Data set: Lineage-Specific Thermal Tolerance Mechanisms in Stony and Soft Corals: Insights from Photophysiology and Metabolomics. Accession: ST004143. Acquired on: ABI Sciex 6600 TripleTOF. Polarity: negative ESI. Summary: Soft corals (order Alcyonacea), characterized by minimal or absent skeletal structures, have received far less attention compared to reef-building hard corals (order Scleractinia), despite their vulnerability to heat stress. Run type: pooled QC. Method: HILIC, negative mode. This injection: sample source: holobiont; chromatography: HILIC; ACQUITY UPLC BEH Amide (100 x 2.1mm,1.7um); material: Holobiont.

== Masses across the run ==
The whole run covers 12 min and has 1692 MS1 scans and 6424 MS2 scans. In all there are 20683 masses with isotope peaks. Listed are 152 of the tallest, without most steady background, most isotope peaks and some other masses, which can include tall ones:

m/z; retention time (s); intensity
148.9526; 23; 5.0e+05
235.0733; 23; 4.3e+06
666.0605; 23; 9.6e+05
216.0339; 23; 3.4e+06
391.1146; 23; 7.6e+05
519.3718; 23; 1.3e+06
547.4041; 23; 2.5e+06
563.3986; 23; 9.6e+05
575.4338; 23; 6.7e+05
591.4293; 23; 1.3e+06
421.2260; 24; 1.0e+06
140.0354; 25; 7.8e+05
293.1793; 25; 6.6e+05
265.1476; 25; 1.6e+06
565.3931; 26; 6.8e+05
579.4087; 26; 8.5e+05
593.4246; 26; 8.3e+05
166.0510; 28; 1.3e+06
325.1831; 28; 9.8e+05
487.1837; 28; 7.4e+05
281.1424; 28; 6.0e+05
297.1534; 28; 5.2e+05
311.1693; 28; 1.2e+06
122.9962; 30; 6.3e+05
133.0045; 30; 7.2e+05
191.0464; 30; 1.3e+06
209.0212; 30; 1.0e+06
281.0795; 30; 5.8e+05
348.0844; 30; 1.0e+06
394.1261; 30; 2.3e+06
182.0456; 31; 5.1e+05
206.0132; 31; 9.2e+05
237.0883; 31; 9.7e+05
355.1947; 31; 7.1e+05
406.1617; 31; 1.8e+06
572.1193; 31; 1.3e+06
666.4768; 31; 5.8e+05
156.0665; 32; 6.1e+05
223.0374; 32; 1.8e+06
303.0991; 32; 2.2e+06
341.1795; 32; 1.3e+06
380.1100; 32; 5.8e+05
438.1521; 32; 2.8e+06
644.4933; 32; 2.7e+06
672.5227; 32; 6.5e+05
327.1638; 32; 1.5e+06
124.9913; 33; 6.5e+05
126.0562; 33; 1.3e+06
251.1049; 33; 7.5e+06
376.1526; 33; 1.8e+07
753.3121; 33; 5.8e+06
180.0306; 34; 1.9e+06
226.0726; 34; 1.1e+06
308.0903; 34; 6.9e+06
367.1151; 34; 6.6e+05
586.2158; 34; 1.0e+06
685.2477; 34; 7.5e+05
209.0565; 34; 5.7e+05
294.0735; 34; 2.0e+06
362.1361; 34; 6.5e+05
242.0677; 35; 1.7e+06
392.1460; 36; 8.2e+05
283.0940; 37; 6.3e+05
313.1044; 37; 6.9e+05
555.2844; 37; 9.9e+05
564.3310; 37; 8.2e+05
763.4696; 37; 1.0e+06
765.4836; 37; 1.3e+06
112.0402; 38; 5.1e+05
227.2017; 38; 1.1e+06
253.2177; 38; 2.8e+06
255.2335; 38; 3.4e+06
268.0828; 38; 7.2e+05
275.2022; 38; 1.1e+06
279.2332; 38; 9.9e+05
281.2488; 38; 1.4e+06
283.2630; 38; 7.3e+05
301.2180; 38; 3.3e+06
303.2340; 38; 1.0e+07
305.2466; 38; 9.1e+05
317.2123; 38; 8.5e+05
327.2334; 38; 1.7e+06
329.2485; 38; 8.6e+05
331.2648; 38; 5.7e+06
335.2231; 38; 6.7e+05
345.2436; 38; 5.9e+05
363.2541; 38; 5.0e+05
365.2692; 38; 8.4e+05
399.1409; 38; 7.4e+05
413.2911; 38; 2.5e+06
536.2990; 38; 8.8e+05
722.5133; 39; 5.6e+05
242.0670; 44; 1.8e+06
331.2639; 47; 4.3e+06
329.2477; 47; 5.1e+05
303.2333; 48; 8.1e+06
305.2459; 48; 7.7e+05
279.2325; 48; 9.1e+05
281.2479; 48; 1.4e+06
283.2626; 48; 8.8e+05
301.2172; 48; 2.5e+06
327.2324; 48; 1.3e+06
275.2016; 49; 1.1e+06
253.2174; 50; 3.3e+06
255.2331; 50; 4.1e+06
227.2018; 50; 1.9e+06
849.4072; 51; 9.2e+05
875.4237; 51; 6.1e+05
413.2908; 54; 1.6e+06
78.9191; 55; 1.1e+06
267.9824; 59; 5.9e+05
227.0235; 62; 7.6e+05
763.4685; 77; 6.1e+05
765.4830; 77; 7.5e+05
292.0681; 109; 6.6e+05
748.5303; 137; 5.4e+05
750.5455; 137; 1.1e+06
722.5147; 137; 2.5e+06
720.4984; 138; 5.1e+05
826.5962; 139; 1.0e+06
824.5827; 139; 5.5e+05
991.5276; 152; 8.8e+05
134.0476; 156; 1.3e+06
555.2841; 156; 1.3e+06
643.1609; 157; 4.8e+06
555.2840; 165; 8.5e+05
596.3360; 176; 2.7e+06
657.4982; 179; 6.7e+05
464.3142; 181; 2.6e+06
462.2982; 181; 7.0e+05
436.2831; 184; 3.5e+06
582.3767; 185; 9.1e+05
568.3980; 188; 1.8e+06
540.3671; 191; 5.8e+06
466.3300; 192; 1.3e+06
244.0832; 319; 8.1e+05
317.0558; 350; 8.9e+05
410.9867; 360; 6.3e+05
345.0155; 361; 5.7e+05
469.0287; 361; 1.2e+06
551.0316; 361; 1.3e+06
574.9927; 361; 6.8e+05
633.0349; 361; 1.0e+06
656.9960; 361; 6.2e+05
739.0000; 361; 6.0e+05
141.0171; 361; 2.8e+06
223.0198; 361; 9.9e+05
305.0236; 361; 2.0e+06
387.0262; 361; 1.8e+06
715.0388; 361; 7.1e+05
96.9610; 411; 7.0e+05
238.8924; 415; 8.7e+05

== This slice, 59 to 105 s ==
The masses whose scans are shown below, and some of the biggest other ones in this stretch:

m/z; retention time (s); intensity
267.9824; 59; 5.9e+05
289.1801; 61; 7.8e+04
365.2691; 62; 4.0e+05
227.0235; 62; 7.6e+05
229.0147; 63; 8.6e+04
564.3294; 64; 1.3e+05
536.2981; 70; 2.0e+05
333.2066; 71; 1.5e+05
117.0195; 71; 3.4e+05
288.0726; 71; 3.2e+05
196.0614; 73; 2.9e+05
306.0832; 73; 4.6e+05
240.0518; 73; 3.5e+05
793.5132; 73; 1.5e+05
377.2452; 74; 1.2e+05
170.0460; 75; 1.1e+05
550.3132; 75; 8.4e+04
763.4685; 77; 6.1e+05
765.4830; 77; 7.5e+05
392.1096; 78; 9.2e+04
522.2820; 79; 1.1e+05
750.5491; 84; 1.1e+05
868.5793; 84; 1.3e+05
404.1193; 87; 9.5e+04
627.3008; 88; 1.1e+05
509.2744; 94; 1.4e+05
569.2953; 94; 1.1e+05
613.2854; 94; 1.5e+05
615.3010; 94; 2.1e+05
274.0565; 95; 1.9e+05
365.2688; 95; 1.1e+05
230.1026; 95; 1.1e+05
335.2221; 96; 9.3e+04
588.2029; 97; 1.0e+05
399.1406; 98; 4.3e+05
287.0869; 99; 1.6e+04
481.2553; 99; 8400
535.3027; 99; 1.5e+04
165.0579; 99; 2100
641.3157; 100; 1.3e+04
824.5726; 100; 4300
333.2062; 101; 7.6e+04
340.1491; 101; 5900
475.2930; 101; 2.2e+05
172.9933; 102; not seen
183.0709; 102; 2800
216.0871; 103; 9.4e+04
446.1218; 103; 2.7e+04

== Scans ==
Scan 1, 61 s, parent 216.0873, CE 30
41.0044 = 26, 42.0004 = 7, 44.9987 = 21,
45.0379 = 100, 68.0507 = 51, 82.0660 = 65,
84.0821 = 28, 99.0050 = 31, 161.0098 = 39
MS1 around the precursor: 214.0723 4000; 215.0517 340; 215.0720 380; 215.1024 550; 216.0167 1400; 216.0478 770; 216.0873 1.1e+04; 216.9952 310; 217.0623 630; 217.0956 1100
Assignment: Likely formula C9H15NO5 ([M-H]-, ion C9H14NO5-). Likely class: Carboxylic acids and derivatives. This scan alone may not settle the call.
Assigned peaks:
  41.0044: C2HO-
  44.9987: CHO2-
  68.0507: C4H6N-
  82.0660: C5H8N-
  84.0821: C5H10N-

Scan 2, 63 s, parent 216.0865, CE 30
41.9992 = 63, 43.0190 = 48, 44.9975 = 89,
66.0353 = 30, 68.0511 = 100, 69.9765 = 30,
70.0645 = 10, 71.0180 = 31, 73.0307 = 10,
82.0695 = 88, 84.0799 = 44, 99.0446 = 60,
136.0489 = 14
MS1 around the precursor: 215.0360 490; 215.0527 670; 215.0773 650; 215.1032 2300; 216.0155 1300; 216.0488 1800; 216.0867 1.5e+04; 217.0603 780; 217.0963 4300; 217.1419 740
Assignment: Likely formula C9H15NO5 ([M-H]-, ion C9H14NO5-). Likely class: Carboxylic acids and derivatives. This scan alone may not settle the call.
Assigned peaks:
  41.9992: CNO-
  43.0190: C2H3O-
  44.9975: CHO2-
  66.0353: C4H4N-
  68.0511: C4H6N-
  70.0645: C4H8N-
  73.0307: C3H5O2-
  99.0446: C5H7O2-

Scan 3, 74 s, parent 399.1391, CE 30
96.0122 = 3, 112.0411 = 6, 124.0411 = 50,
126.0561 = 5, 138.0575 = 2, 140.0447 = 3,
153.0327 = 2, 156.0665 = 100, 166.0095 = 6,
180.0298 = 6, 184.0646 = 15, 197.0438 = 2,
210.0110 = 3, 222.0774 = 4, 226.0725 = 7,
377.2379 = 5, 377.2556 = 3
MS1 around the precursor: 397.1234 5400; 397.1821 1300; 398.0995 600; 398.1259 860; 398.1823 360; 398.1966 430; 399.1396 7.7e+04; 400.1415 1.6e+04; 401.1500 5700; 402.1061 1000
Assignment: Probably not a sample metabolite as such: magnesium adduct ion, MgC16H25NO9-.

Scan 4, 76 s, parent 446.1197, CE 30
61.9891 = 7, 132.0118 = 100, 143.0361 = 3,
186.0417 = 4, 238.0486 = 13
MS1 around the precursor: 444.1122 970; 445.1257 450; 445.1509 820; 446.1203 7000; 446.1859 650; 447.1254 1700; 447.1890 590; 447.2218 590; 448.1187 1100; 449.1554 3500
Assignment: Ranked ion formulas (unconfirmed): C18H25NO10P- 0.15; C21H24N3O4S2- 0.10. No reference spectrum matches.

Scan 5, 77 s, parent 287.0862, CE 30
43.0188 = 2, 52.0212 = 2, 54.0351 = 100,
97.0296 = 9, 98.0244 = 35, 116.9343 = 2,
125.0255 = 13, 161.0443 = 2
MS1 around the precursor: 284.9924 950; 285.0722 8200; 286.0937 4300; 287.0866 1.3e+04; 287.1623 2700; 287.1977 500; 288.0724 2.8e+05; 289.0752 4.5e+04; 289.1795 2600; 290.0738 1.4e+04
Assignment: Small ions: 54.0351 C3H4N-. Ranked ion formulas (unconfirmed): C11H15N2O7- 0.10. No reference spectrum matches.

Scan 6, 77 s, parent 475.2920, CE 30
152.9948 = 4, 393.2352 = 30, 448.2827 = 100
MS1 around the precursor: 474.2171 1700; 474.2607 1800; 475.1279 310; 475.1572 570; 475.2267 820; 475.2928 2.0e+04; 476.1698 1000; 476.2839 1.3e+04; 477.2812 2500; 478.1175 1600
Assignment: Precursor loses HCN to 448.2827. Ranked ion formulas (unconfirmed): C25H39N4O5- 0.11. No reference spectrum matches.

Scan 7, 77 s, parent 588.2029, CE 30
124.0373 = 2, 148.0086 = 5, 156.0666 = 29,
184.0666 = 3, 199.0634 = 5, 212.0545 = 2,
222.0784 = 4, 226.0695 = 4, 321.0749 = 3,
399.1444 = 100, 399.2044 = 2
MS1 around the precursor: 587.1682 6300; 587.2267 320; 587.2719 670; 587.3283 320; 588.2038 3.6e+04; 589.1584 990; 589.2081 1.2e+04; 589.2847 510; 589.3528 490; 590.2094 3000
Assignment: Ranked ion formulas (unconfirmed): C29H35NO10P- 0.25; C28H34N3O9S- 0.09. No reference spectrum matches.

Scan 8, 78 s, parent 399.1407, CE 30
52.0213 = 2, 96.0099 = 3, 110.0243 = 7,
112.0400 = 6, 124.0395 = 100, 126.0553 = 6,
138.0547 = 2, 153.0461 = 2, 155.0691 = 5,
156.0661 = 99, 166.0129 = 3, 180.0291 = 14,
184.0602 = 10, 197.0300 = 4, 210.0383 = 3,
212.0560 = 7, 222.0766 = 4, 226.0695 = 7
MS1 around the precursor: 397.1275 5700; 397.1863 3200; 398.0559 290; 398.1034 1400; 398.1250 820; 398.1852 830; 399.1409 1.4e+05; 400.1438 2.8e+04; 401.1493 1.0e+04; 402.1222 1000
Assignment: Probably not a sample metabolite as such: magnesium adduct ion, MgC16H25NO9-.

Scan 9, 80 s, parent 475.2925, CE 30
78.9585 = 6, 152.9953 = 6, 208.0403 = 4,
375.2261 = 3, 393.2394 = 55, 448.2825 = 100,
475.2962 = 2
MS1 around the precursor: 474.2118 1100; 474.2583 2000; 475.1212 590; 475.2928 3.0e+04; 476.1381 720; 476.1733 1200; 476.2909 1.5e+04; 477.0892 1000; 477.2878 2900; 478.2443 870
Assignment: Precursor loses HCN to 448.2825. Ranked ion formulas (unconfirmed): C25H39N4O5- 0.14. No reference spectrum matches.

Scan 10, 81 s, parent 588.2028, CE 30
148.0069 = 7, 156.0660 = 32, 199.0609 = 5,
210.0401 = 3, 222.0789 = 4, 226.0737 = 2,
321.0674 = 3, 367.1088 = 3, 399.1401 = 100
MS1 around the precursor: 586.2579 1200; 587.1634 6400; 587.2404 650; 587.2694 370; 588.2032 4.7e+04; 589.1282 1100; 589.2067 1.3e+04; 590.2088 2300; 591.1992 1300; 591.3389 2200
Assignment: Ranked ion formulas (unconfirmed): C28H34N3O9S- 0.10. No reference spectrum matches.

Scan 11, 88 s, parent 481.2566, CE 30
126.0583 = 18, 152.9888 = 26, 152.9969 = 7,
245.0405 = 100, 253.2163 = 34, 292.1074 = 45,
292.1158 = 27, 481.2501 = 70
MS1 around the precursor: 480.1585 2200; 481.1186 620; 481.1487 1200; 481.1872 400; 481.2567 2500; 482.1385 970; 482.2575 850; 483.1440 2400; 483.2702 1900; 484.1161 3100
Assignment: No confident formula. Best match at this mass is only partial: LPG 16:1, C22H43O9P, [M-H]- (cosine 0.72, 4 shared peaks). The spectrum may be mixed.

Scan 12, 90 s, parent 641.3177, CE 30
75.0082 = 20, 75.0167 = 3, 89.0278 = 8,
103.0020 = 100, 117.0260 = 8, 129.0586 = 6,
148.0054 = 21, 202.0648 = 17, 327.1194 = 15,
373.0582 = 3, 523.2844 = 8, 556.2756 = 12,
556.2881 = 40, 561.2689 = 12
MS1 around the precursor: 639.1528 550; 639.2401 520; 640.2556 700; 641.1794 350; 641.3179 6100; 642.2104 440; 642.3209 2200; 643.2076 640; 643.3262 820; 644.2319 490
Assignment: Small ions: 103.0020 C3H3O4-, 75.0082 C2H3O3-. No confident formula. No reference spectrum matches.

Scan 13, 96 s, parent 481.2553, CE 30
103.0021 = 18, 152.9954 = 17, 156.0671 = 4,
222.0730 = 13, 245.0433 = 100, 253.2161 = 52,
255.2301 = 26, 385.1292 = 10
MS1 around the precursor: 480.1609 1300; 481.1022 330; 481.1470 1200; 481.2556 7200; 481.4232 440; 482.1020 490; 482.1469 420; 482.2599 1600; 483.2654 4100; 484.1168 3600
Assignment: Level 3: LPG 16:1 | C22H43O9P | [M-H]-.
Assigned peaks:
  103.0021: C3H3O4-
  152.9954: C3H6O5P-
  253.2161: C16H29O2-
  255.2301: C16H31O2-

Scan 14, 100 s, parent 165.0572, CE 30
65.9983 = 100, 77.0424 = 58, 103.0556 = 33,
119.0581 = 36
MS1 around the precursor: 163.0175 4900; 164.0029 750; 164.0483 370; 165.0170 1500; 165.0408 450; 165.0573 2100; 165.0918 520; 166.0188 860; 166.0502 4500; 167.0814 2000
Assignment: The ion is C9H9O3-. This scan alone may not settle the call. Much of the strong signal is not assigned to this ion. The spectrum may be mixed.

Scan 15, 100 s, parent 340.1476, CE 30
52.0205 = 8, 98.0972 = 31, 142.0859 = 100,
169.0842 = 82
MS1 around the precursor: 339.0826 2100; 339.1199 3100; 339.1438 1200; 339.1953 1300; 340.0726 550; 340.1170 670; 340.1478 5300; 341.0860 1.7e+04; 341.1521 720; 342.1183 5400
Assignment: Best ion formula, uncertain: C17H23O7-. The selected precursor is its M+1 isotope peak.

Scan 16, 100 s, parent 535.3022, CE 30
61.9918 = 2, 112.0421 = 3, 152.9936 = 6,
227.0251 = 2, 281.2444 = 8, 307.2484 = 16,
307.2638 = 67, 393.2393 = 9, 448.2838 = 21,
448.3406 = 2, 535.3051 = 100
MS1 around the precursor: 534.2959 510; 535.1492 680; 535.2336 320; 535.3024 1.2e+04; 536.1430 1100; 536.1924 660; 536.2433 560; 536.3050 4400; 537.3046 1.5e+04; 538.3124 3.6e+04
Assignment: Lipid: LPG 20:2 (C26H49O9P, [M-H]-).
Assigned peaks:
  307.2484: C16H35O5-
  307.2638: C20H35O2-
  393.2393: C19H38O6P-
  535.3051: C26H48O9P- precursor

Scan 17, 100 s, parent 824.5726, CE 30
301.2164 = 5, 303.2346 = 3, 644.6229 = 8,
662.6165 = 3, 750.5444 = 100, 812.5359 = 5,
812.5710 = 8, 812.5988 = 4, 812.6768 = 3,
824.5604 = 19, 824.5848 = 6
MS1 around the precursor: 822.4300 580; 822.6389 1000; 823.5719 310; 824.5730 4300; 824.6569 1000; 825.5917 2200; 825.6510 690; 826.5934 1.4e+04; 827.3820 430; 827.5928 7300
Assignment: The ion is C46H83NO9P-. Likely class: Glycerophospholipids.
Assigned peaks:
  301.2164: C20H29O2-
  824.5848: C46H83NO9P- precursor

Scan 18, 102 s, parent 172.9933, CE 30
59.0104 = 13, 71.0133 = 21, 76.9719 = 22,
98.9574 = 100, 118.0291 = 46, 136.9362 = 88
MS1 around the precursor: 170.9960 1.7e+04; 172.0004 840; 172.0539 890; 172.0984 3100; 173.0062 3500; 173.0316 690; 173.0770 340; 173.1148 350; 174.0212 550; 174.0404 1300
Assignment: Best ion formula, uncertain: C3H7O6S-. The selected precursor is its M+2 isotope peak.

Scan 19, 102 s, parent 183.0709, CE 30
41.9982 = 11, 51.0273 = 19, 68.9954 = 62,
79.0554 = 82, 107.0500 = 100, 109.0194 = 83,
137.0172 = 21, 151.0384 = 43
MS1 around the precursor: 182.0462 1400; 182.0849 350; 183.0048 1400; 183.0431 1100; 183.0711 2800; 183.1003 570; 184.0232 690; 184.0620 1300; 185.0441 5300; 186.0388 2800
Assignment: Small ions: 79.0554 C6H7-. No confident formula. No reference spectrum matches. The spectrum may be mixed.

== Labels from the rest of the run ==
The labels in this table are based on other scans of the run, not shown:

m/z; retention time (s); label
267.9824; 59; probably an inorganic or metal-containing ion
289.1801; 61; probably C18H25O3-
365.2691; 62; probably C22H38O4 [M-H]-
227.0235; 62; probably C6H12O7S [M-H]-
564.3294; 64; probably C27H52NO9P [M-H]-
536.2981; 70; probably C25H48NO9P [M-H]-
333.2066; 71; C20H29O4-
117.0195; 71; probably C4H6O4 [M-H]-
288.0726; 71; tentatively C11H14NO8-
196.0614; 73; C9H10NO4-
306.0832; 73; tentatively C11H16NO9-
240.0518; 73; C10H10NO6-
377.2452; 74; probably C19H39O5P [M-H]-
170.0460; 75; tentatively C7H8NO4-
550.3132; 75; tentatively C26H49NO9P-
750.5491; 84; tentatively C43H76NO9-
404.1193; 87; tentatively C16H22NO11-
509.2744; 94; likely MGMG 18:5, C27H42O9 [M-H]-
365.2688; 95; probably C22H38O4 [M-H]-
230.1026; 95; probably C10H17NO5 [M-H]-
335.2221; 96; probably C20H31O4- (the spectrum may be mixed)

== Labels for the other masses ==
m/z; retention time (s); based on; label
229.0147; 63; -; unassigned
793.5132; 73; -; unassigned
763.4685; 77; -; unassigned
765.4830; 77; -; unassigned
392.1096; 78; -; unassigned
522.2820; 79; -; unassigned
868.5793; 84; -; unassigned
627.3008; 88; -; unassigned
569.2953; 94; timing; probably [M+CH3COO]- of the molecule that gives 509.2744 (likely MGMG 18:5)
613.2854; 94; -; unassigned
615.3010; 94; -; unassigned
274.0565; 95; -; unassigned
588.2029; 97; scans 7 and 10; unassigned
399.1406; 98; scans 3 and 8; probably a magnesium adduct ion
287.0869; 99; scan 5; unassigned
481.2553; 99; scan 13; LPG 16:1, C22H43O9P [M-H]-
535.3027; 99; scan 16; LPG 20:2, C26H49O9P [M-H]-
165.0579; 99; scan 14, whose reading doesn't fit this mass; unassigned
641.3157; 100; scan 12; unassigned
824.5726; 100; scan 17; C46H83NO9P-
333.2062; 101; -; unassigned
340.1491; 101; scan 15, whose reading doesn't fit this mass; unassigned
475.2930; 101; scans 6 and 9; unassigned
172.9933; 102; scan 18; perhaps an isotope peak of C3H7O6S- (not in the survey scan, so doubtful)
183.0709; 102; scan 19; unassigned
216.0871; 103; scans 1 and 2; probably C9H15NO5 [M-H]-
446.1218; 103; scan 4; unassigned

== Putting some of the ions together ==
- At 94 s, 2 masses probably come from one molecule, likely MGMG 18:5 (C27H42O9): 509.2744 [M-H]- and 569.2953 [M+CH3COO]-.